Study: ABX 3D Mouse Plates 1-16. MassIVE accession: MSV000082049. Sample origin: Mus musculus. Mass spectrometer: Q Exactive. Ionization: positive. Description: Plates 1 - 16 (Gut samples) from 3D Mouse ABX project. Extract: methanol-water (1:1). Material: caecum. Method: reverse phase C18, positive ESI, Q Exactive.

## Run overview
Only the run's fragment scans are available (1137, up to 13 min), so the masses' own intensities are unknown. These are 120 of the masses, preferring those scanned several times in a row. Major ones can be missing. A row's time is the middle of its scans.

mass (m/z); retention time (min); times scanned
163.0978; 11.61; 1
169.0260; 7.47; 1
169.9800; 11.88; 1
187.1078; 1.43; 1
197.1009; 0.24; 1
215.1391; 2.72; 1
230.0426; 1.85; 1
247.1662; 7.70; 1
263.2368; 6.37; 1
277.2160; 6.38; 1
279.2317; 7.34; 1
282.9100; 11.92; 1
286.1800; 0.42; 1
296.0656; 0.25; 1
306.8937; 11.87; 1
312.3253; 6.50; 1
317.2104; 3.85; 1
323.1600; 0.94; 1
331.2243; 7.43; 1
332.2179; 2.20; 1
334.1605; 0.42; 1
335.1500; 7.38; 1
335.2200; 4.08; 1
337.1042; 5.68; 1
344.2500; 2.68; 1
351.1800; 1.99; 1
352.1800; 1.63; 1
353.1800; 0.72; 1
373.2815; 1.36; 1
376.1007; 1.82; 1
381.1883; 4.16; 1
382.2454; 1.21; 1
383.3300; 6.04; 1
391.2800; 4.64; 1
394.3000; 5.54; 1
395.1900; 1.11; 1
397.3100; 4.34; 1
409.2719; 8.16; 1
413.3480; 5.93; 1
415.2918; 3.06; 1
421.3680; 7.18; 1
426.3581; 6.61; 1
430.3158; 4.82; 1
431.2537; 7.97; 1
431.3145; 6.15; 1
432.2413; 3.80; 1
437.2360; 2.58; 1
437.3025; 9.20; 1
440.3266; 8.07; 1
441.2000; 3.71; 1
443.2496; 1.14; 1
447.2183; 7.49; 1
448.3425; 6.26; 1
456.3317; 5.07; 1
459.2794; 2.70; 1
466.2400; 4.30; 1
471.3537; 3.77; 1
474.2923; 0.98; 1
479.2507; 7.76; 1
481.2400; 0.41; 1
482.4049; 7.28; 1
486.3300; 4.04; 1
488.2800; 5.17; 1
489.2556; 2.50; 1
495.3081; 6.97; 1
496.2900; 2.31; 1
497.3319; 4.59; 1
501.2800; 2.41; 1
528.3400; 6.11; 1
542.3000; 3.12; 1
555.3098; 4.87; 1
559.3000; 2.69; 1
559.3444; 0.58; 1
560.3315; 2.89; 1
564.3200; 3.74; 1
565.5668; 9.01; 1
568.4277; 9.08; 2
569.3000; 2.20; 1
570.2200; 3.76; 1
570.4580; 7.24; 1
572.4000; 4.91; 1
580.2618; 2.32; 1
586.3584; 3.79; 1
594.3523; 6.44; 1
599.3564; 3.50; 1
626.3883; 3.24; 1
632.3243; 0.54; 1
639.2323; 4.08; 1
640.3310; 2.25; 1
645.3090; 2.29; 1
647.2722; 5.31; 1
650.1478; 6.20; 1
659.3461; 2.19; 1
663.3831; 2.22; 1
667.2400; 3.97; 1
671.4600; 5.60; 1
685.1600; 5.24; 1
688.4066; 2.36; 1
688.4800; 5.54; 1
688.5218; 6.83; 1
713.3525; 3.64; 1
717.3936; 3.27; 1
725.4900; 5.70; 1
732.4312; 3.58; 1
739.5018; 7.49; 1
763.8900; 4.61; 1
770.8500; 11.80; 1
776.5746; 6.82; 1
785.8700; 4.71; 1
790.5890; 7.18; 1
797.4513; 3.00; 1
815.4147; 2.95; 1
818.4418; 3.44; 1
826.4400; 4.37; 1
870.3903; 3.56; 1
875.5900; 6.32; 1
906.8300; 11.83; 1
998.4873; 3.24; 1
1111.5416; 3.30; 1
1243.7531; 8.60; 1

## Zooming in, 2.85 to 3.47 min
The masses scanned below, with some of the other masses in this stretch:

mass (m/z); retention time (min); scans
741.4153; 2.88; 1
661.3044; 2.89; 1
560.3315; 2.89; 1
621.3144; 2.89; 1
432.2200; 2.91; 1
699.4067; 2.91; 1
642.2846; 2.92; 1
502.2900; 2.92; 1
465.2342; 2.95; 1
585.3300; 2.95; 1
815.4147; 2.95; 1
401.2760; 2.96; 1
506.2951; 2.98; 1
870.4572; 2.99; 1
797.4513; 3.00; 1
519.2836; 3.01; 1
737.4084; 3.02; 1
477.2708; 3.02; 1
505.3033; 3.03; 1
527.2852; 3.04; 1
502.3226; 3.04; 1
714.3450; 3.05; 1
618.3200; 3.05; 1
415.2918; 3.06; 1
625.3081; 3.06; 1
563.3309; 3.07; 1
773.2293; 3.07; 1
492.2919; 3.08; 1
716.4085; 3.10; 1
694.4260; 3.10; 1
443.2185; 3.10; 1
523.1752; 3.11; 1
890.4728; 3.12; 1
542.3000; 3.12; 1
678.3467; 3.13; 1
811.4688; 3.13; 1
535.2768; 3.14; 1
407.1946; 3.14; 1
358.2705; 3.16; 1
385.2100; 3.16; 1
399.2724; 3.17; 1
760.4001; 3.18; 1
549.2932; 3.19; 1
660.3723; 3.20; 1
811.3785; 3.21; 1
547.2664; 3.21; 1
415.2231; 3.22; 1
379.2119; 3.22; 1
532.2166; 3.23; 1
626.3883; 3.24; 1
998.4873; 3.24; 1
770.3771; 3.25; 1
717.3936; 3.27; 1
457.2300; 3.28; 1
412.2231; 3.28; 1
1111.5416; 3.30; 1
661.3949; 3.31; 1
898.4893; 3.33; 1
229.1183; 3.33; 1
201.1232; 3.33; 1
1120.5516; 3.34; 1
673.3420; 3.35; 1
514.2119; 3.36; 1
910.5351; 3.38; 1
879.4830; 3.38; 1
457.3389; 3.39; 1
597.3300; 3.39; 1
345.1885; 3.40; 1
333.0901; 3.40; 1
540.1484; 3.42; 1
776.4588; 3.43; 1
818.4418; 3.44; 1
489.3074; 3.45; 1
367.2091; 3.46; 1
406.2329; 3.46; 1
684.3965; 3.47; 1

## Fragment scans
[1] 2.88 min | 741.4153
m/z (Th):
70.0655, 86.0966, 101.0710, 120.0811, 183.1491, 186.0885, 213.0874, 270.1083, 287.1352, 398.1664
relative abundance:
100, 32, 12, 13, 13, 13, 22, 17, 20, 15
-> Ion formula probably C33H57N8O11+. This scan alone may not settle the call.
Peaks: 70.0655 C4H8N+ | 86.0966 C5H12N+ | 101.0710 C4H9N2O+ | 120.0811 C8H10N+ | 183.1491 C10H19N2O+ | 270.1083 C11H16N3O5+

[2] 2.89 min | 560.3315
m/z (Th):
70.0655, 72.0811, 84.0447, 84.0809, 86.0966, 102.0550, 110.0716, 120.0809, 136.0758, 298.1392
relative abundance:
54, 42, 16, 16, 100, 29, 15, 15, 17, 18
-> Small ions: 120.0809 C8H10N+, 102.0550 C4H8NO2+, 86.0966 C5H12N+, 84.0809 C5H10N+, 84.0447 C4H6NO+, 72.0811 C4H10N+, 70.0655 C4H8N+. No confident formula. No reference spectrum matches.

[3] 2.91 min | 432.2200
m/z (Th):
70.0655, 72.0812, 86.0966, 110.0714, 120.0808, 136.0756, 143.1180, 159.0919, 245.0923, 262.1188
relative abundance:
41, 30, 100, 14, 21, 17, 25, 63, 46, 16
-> Ion formula probably C23H31N2O6+. The selected precursor is its M+1 isotope peak.

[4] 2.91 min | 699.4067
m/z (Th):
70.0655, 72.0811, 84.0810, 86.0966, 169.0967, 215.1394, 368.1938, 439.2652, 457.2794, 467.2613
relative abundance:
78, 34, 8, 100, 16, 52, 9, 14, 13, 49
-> Ion formula probably C36H55N6O8+. This ion alone may not settle the call.
Peaks: 70.0655 C4H8N+ | 72.0811 C4H10N+ | 84.0810 C5H10N+ | 86.0966 C5H12N+ | 169.0967 C8H13N2O2+ | 215.1394 C10H19N2O3+ | 368.1938 C16H26N5O5+ | 439.2652 C20H35N6O5+ | 467.2613 C21H35N6O6+

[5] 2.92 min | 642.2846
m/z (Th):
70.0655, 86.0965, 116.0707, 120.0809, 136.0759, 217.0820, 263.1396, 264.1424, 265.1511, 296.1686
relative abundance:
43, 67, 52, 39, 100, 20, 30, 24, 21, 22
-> Small ions: 136.0759 C8H10NO+, 120.0809 C8H10N+, 116.0707 C5H10NO2+, 86.0965 C5H12N+, 70.0655 C4H8N+. No confident formula. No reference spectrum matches.

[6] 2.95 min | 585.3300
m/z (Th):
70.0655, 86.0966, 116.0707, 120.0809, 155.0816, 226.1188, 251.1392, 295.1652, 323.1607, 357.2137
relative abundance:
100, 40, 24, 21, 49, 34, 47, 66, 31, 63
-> Small ions: 120.0809 C8H10N+, 116.0707 C5H10NO2+, 86.0966 C5H12N+, 70.0655 C4H8N+. No confident formula. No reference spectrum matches.

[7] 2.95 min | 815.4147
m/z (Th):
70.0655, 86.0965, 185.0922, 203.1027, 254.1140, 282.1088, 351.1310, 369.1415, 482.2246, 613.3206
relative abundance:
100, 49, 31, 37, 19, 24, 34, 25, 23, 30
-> Small ions: 86.0965 C5H12N+, 70.0655 C4H8N+. No confident formula. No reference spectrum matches.

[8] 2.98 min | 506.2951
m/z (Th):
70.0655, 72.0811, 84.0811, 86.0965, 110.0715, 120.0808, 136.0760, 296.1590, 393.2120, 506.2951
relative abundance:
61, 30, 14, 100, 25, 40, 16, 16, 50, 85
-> Small ions: 136.0760 C8H10NO+, 120.0808 C8H10N+, 86.0965 C5H12N+, 84.0811 C5H10N+, 72.0811 C4H10N+, 70.0655 C4H8N+. No confident formula. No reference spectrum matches.

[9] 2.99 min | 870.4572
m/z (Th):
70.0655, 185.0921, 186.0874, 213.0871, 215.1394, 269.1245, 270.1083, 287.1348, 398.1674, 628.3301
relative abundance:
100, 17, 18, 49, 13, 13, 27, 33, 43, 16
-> C38H64N9O14+; most likely C38H63N9O14 as [M+H]+. No structure assigned. Likely class: Polypeptides.
Peaks: 70.0655 C4H8N+ | 185.0921 C8H13N2O3+ | 186.0874 C7H12N3O3+ | 213.0871 C9H13N2O4+ | 215.1394 C10H19N2O3+ | 270.1083 C11H16N3O5+

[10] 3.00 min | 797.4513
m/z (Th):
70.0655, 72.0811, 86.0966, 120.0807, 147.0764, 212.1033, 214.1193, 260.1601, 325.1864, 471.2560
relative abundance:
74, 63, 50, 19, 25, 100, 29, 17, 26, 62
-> C35H61N10O11+; most likely C35H60N10O11 as [M+H]+. No structure assigned. Likely class: Polypeptides.
Peaks: 70.0655 C4H8N+ | 72.0811 C4H10N+ | 86.0966 C5H12N+ | 120.0807 C8H10N+ | 147.0764 C5H11N2O3+ | 212.1033 C9H14N3O3+ | 214.1193 C9H16N3O3+ | 260.1601 C11H22N3O4+

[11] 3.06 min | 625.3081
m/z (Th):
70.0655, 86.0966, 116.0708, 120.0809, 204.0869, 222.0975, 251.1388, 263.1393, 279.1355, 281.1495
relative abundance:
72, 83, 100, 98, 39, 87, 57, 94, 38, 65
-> C29H45N4O11+; most likely C29H44N4O11 as [M+H]+. No structure assigned.
Structure candidates for C29H44N4O11 [M+H]+, most likely first: 0.07 CCC(C)C(NC(=O)C(CO)NCC(=O)C(O)C(O)C(O)CO)C(=O)NC(Cc1ccccc1)C(=O)N1CCCC1C(=O)O (in silico) | 0.05 CC(C)CC(NC(=O)C(CO)NCC(=O)C(O)C(O)C(O)CO)C(=O)NC(Cc1ccccc1)C(=O)N1CCCC1C(=O)O (in silico) | 0.88 not listed
Peaks: 70.0655 C4H8N+ | 86.0966 C5H12N+ | 116.0708 C5H10NO2+ | 120.0809 C8H10N+ | 204.0869 C8H14NO5+ | 222.0975 C8H16NO6+ | 251.1388 C13H19N2O3+ | 263.1393 C14H19N2O3+ | 279.1355 C14H19N2O4+ | 281.1495 C14H21N2O4+

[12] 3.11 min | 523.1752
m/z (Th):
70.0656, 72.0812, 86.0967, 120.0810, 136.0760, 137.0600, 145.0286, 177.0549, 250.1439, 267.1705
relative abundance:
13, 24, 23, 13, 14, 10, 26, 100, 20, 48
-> C24H31N2O9S+; most likely C24H30N2O9S as [M+H]+. No structure assigned. Likely class: Cinnamic acids and derivatives.
Structure candidates for C24H30N2O9S [M+H]+, most likely first: 0.18 COc1cc(CCC(=O)NCCCCNC(=O)C=Cc2ccc(OS(=O)(=O)O)c(OC)c2)ccc1O (in silico) | 0.82 not listed
Peaks: 70.0656 C4H8N+ | 72.0812 C4H10N+ | 86.0967 C5H12N+ | 120.0810 C8H10N+ | 136.0760 C8H10NO+ | 137.0600 C8H9O2+ | 145.0286 C9H5O2+ | 177.0549 C10H9O3+ | 250.1439 C14H20NO3+ | 267.1705 C14H23N2O3+

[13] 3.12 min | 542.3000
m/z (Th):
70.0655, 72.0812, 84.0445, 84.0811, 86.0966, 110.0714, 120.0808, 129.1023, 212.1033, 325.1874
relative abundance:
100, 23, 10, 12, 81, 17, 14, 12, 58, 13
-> Ion formula probably C25H44N5O6S+. This ion alone may not settle the call.
Peaks: 70.0655 C4H8N+ | 72.0812 C4H10N+ | 84.0445 C4H6NO+ | 84.0811 C5H10N+ | 86.0966 C5H12N+ | 110.0714 C5H8N3+ | 120.0808 C8H10N+ | 212.1033 C9H14N3O3+ | 325.1874 C15H25N4O4+

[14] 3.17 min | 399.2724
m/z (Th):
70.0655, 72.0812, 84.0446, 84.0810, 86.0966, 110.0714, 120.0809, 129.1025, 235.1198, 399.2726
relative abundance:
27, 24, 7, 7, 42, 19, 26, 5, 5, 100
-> Small ions: 120.0809 C8H10N+, 110.0714 C5H8N3+, 86.0966 C5H12N+, 84.0810 C5H10N+, 84.0446 C4H6NO+, 72.0812 C4H10N+, 70.0655 C4H8N+. No confident formula. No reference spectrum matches.

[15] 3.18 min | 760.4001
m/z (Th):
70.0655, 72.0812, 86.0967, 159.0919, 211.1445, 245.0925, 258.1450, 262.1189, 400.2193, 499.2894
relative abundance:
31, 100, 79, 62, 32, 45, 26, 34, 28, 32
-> C35H54N9O10+; most likely C35H53N9O10 as [M+H]+. No structure assigned.
Peaks: 70.0655 C4H8N+ | 72.0812 C4H10N+ | 86.0967 C5H12N+ | 159.0919 C10H11N2+ | 211.1445 C11H19N2O2+ | 245.0925 C13H13N2O3+ | 258.1450 C11H20N3O4+ | 262.1189 C13H16N3O3+

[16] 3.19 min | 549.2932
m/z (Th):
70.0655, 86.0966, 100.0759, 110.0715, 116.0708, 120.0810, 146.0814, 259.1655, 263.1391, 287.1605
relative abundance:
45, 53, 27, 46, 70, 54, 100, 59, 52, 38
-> C27H41N4O8+; most likely C27H40N4O8 as [M+H]+. No structure assigned.
Peaks: 70.0655 C4H8N+ | 86.0966 C5H12N+ | 100.0759 C5H10NO+ | 110.0715 C5H8N3+ | 116.0708 C5H10NO2+ | 120.0810 C8H10N+ | 146.0814 C6H12NO3+ | 259.1655 C12H23N2O4+ | 263.1391 C14H19N2O3+ | 287.1605 C13H23N2O5+

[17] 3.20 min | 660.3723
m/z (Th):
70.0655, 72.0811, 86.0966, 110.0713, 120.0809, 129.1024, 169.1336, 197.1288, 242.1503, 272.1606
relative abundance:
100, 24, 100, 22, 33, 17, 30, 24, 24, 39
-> C32H50N7O8+; most likely C32H49N7O8 as [M+H]+. No structure assigned. Likely class: Polypeptides.
Structure candidates for C32H49N7O8 [M+H]+, most likely first: 0.15 CC(C)CC(N)C(=O)NC(CCC(N)=O)C(=O)NC(Cc1ccccc1)C(=O)N1CCCC1C(=O)NC(C(=O)NCC(=O)O)C(C)C (in silico) | 0.85 not listed
Peaks: 70.0655 C4H8N+ | 72.0811 C4H10N+ | 86.0966 C5H12N+ | 110.0713 C5H8N3+ | 120.0809 C8H10N+ | 169.1336 C9H17N2O+ | 197.1288 C10H17N2O2+ | 242.1503 C11H20N3O3+ | 272.1606 C12H22N3O4+

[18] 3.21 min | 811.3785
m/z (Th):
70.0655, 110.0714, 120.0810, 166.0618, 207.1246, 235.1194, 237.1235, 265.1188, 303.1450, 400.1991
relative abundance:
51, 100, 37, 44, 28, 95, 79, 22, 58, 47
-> Small ions: 120.0810 C8H10N+, 110.0714 C5H8N3+, 70.0655 C4H8N+. No confident formula. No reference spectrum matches.

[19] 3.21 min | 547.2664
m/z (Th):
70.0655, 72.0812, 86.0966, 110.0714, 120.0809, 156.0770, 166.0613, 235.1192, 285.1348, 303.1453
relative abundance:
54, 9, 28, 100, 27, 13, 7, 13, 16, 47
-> C29H35N6O5+; most likely C29H34N6O5 as [M+H]+. No structure assigned. Likely class: Polypeptides.
Structure candidates for C29H34N6O5 [M+H]+, most likely first: 0.17 NC(Cc1ccccc1)C(=O)N1CCCC1C(=O)NC(Cc1cnc[nH]1)C(=O)NC(Cc1ccccc1)C(=O)O (in silico) | 0.83 not listed
Peaks: 70.0655 C4H8N+ | 72.0812 C4H10N+ | 86.0966 C5H12N+ | 110.0714 C5H8N3+ | 120.0809 C8H10N+ | 156.0770 C6H10N3O2+ | 166.0613 C7H8N3O2+ | 235.1192 C11H15N4O2+ | 285.1348 C15H17N4O2+ | 303.1453 C15H19N4O3+

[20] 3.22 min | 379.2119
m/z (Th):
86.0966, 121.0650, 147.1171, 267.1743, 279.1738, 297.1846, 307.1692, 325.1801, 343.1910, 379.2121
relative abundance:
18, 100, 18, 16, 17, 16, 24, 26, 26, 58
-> Mass differences fit 2 H2O to 343.1910, 3 H2O to 325.1801. Small ions: 147.1171 C11H15+, 121.0650 C8H9O+, 86.0966 C5H12N+. No confident formula. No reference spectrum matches.

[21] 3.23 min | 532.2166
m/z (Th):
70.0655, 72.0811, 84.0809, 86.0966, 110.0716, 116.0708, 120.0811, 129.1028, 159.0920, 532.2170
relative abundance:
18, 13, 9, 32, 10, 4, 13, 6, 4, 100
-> Small ions: 159.0920 C10H11N2+, 120.0811 C8H10N+, 116.0708 C5H10NO2+, 86.0966 C5H12N+, 84.0809 C5H10N+, 72.0811 C4H10N+, 70.0655 C4H8N+. No confident formula. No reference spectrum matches.

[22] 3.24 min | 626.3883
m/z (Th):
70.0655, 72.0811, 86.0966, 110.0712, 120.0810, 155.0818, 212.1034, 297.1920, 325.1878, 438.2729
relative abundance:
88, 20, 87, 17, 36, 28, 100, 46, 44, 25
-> [M+H]+ of C29H51N7O8; a weak lead is CCC(C)C(NC(=O)CNC(=O)C(CC(C)C)NC(=O)C1CCCN1)C(=O)NC(C(=O)NCC(=O)NCC(=O)O)C(C)CC or something close to it. Likely class: Polypeptides.
Peaks: 70.0655 C4H8N+ | 72.0811 C4H10N+ | 86.0966 C5H12N+ | 110.0712 C5H8N3+ | 120.0810 C8H10N+ | 155.0818 C7H11N2O2+ | 212.1034 C9H14N3O3+ | 325.1878 C15H25N4O4+

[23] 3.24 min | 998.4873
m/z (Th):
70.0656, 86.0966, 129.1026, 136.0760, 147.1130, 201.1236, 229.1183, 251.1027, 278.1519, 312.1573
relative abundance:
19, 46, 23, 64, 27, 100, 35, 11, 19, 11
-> C44H72N9O15S+; most likely C44H71N9O15S as [M+H]+. No structure assigned.
Structure candidates for C44H71N9O15S [M+H]+, most likely first: 0.10 CSCCC(NC(=O)C(CC(C)C)NC(=O)C(Cc1ccc(O)cc1)NC(=O)C(CC(=O)O)NC(=O)C(NC(=O)C(CC(C)C)NC(=O)C(N)CC(=O)O)C(C)O)C(=O)NC(CCCCN)C(=O)O (in silico) | 0.90 not listed
Peaks: 70.0656 C4H8N+ | 86.0966 C5H12N+ | 136.0760 C8H10NO+ | 147.1130 C6H15N2O2+ | 201.1236 C9H17N2O3+

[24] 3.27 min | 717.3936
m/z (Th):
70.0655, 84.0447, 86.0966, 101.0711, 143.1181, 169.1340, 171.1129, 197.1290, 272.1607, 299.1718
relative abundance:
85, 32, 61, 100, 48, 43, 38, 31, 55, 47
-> C34H53N8O9+; most likely C34H52N8O9 as [M+H]+. No structure assigned.
Peaks: 70.0655 C4H8N+ | 84.0447 C4H6NO+ | 86.0966 C5H12N+ | 101.0711 C4H9N2O+ | 143.1181 C7H15N2O+ | 169.1340 C9H17N2O+ | 171.1129 C8H15N2O2+ | 197.1290 C10H17N2O2+

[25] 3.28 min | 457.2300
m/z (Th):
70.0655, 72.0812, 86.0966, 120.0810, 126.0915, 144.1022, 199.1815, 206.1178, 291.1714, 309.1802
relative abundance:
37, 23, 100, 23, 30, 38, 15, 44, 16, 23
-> Small ions: 144.1022 C7H14NO2+, 126.0915 C7H12NO+, 120.0810 C8H10N+, 86.0966 C5H12N+, 72.0812 C4H10N+, 70.0655 C4H8N+. Candidate ion formulas, none certain: C20H33N4O8+, score 0.11. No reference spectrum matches.

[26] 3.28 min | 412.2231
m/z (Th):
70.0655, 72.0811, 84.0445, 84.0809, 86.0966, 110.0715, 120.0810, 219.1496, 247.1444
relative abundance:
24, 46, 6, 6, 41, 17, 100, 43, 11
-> C23H30N3O4+; most likely C23H29N3O4 as [M+H]+. No structure assigned.
Structure candidates for C23H29N3O4 [M+H]+, most likely first: 0.08 Val-Phe-Phe, CC(C)C(N)C(=O)NC(Cc1ccccc1)C(=O)NC(Cc1ccccc1)C(=O)O | 0.04 Phe-Val-Phe, CC(C)C(NC(=O)C(N)Cc1ccccc1)C(=O)NC(Cc1ccccc1)C(=O)O | 0.88 not listed
Peaks: 70.0655 C4H8N+ | 72.0811 C4H10N+ | 84.0445 C4H6NO+ | 84.0809 C5H10N+ | 86.0966 C5H12N+ | 110.0715 C5H8N3+ | 120.0810 C8H10N+ | 219.1496 C13H19N2O+ | 247.1444 C14H19N2O2+

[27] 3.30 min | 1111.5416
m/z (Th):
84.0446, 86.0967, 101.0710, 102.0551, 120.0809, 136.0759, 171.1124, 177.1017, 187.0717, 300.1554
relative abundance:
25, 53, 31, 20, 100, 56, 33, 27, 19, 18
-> Small ions: 136.0759 C8H10NO+, 120.0809 C8H10N+, 102.0551 C4H8NO2+, 101.0710 C4H9N2O+, 86.0967 C5H12N+, 84.0446 C4H6NO+. No confident formula. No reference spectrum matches.

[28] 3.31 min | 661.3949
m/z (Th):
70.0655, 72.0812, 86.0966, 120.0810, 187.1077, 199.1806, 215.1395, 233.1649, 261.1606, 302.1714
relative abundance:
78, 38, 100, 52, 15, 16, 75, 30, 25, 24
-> C33H53N6O8+; most likely C33H52N6O8 as [M+H]+. No structure assigned. Likely class: Polypeptides.
Structure candidates for C33H52N6O8 [M+H]+, most likely first: 0.14 CC(C)CC(NC(=O)C(N)Cc1ccccc1)C(=O)NC(C(=O)NC(CO)C(=O)N1CCCC1C(=O)NC(C(=O)O)C(C)C)C(C)C (in silico) | 0.86 not listed
Peaks: 70.0655 C4H8N+ | 72.0812 C4H10N+ | 86.0966 C5H12N+ | 120.0810 C8H10N+ | 187.1077 C8H15N2O3+ | 199.1806 C11H23N2O+ | 215.1395 C10H19N2O3+ | 233.1649 C14H21N2O+ | 261.1606 C15H21N2O2+ | 302.1714 C13H24N3O5+

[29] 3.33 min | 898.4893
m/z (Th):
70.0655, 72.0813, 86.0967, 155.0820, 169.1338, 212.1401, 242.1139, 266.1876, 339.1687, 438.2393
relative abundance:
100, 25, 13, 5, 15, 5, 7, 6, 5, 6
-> C40H68N9O14+; most likely C40H67N9O14 as [M+H]+. No structure assigned. Likely class: Polypeptides.
Peaks: 70.0655 C4H8N+ | 72.0813 C4H10N+ | 86.0967 C5H12N+ | 155.0820 C7H11N2O2+ | 169.1338 C9H17N2O+ | 212.1401 C10H18N3O2+ | 266.1876 C14H24N3O2+ | 339.1687 C16H19N8O+

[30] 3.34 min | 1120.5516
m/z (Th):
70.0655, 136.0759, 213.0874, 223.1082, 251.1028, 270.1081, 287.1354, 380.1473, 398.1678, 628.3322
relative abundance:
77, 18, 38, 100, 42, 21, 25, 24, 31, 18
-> Small ions: 136.0759 C8H10NO+, 70.0655 C4H8N+. No confident formula. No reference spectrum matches.

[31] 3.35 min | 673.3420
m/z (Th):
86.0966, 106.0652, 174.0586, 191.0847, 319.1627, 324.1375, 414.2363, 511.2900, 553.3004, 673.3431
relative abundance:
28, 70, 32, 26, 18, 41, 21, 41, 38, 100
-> C32H50N4NaO10+; most likely C32H50N4O10 as [M+Na]+. No structure assigned. This scan alone may not settle the call.
Peaks: 86.0966 C5H12N+ | 106.0652 C7H8N+ | 414.2363 C21H33N3NaO4+ | 511.2900 C26H40N4NaO5+ | 673.3431 precursor

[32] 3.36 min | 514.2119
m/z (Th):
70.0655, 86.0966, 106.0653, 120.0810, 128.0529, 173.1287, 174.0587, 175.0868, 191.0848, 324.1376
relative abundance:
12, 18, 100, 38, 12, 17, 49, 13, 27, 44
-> C25H32N5O5S+; most likely C25H31N5O5S as [M+H]+. No structure assigned.
Peaks: 70.0655 C4H8N+ | 86.0966 C5H12N+ | 106.0653 C7H8N+ | 120.0810 C8H10N+ | 128.0529 C6H10NS+ | 173.1287 C8H17N2O2+ | 174.0587 C7H12NO2S+ | 175.0868 C10H11N2O+

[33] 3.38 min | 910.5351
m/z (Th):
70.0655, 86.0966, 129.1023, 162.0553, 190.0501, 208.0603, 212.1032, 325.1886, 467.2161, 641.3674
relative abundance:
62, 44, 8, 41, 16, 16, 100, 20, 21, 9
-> Small ions: 86.0966 C5H12N+, 70.0655 C4H8N+. No confident formula. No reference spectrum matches.

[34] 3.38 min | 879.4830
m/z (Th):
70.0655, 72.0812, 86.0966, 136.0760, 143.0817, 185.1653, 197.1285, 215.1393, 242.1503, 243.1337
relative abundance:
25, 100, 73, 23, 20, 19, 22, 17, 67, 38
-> Ion formula probably C41H67N8O13+.
Peaks: 70.0655 C4H8N+ | 72.0812 C4H10N+ | 86.0966 C5H12N+ | 136.0760 C8H10NO+ | 143.0817 C6H11N2O2+ | 185.1653 C10H21N2O+ | 197.1285 C10H17N2O2+ | 215.1393 C10H19N2O3+ | 242.1503 C11H20N3O3+ | 243.1337 C11H19N2O4+

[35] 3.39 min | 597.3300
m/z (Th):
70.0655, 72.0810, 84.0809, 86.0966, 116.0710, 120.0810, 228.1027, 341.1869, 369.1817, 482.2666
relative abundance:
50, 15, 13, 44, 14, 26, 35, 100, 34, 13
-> Small ions: 120.0810 C8H10N+, 116.0710 C5H10NO2+, 86.0966 C5H12N+, 84.0809 C5H10N+, 72.0810 C4H10N+, 70.0655 C4H8N+. No confident formula. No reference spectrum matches.

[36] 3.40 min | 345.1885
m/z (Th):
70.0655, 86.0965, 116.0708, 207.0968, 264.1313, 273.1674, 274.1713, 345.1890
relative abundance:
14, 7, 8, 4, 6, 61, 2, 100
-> Small ions: 116.0708 C5H10NO2+, 86.0965 C5H12N+, 70.0655 C4H8N+. No confident formula. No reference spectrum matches.

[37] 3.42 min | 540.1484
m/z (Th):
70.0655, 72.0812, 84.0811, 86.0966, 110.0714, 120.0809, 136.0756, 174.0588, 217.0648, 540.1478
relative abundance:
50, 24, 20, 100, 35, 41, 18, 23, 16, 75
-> Small ions: 120.0809 C8H10N+, 110.0714 C5H8N3+, 86.0966 C5H12N+, 84.0811 C5H10N+, 72.0812 C4H10N+, 70.0655 C4H8N+. Candidate ion formulas, none certain: C19H30N3O13S+, score 0.43. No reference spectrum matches.

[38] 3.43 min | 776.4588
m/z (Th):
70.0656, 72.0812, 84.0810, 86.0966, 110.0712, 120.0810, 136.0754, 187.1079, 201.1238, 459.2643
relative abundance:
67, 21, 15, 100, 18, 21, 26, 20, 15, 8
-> Small ions: 120.0810 C8H10N+, 110.0712 C5H8N3+, 86.0966 C5H12N+, 84.0810 C5H10N+, 72.0812 C4H10N+, 70.0656 C4H8N+. No confident formula. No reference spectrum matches.

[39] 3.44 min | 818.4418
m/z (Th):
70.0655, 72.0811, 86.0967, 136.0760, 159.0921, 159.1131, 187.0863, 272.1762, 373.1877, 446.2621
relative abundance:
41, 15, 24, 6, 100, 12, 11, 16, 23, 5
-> Ion formula probably C38H60N9O11+.
Peaks: 70.0655 C4H8N+ | 72.0811 C4H10N+ | 86.0967 C5H12N+ | 136.0760 C8H10NO+ | 159.0921 C10H11N2+ | 159.1131 C7H15N2O2+ | 187.0863 C11H11N2O+ | 272.1762 C16H22N3O+

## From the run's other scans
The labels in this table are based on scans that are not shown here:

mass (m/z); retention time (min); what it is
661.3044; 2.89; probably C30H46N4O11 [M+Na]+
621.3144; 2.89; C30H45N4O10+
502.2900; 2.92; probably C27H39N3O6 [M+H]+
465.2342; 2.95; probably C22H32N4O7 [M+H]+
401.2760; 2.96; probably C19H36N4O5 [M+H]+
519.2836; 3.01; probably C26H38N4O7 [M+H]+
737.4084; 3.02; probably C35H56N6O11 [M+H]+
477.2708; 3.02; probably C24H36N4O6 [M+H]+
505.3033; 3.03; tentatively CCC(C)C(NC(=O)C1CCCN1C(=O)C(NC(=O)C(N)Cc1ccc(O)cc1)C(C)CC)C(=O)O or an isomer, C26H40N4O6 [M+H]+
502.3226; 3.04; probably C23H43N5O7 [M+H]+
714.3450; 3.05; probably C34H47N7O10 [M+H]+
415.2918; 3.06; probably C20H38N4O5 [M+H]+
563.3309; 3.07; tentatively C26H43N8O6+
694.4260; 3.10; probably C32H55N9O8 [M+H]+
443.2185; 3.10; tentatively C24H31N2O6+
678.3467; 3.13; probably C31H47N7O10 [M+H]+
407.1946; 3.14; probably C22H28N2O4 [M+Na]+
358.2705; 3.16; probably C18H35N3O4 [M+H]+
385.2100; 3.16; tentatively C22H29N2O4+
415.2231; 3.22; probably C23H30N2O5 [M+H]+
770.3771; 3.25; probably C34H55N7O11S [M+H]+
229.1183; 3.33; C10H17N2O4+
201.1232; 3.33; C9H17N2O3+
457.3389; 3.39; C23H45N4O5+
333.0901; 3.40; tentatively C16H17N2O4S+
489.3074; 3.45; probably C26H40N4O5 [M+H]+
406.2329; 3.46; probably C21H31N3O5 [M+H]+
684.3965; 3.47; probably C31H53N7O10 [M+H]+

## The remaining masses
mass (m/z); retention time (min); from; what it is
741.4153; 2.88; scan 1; tentatively C33H57N8O11+
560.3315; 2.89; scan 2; unlabelled
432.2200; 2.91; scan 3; perhaps an isotope peak of C23H31N2O6+
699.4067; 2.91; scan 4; tentatively C36H55N6O8+
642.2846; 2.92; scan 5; unlabelled
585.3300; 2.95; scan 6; unlabelled
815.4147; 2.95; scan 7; unlabelled
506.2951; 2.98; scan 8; unlabelled
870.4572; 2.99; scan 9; probably C38H63N9O14 [M+H]+
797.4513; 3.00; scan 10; probably C35H60N10O11 [M+H]+
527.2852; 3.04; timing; probably [M+Na]+ of the molecule that gives 505.3033 (C26H40N4O6)
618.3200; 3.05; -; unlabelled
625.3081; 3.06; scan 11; probably C29H44N4O11 [M+H]+
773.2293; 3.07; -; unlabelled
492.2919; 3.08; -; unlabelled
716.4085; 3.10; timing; probably [M+Na]+ of the molecule that gives 694.4260 (C32H55N9O8)
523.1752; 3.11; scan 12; probably C24H30N2O9S [M+H]+
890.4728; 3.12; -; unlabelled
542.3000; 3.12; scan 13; tentatively C25H44N5O6S+
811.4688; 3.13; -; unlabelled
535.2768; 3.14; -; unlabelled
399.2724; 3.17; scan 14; unlabelled
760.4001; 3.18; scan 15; probably C35H53N9O10 [M+H]+
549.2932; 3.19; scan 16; probably C27H40N4O8 [M+H]+
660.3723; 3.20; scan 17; probably C32H49N7O8 [M+H]+
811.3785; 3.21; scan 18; unlabelled
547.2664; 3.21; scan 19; probably C29H34N6O5 [M+H]+
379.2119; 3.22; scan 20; unlabelled
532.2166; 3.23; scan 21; unlabelled
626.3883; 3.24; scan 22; tentatively CCC(C)C(NC(=O)CNC(=O)C(CC(C)C)NC(=O)C1CCCN1)C(=O)NC(C(=O)NCC(=O)NCC(=O)O)C(C)CC or an isomer, C29H51N7O8 [M+H]+
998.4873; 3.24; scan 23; probably C44H71N9O15S [M+H]+
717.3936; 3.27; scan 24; probably C34H52N8O9 [M+H]+
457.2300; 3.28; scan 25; unlabelled
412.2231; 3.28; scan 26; probably C23H29N3O4 [M+H]+
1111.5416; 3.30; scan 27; unlabelled
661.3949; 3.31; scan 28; probably C33H52N6O8 [M+H]+
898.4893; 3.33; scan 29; probably C40H67N9O14 [M+H]+
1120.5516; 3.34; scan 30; unlabelled
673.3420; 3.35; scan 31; probably C32H50N4O10 [M+Na]+
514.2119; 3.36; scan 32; probably C25H31N5O5S [M+H]+
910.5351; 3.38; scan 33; unlabelled
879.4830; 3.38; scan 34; tentatively C41H67N8O13+
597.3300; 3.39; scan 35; unlabelled
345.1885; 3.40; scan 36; unlabelled
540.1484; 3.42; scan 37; unlabelled
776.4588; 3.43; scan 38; unlabelled
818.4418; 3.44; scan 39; tentatively C38H60N9O11+
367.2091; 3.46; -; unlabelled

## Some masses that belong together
- At 3.03 min, 2 masses probably come from one molecule, tentatively CCC(C)C(NC(=O)C1CCCN1C(=O)C(NC(=O)C(N)Cc1ccc(O)cc1)C(C)CC)C(=O)O or an isomer (C26H40N4O6): 505.3033 [M+H]+ and 527.2852 [M+Na]+.
- At 3.10 min, 2 masses probably come from one molecule, C32H55N9O8: 694.4260 [M+H]+ and 716.4085 [M+Na]+.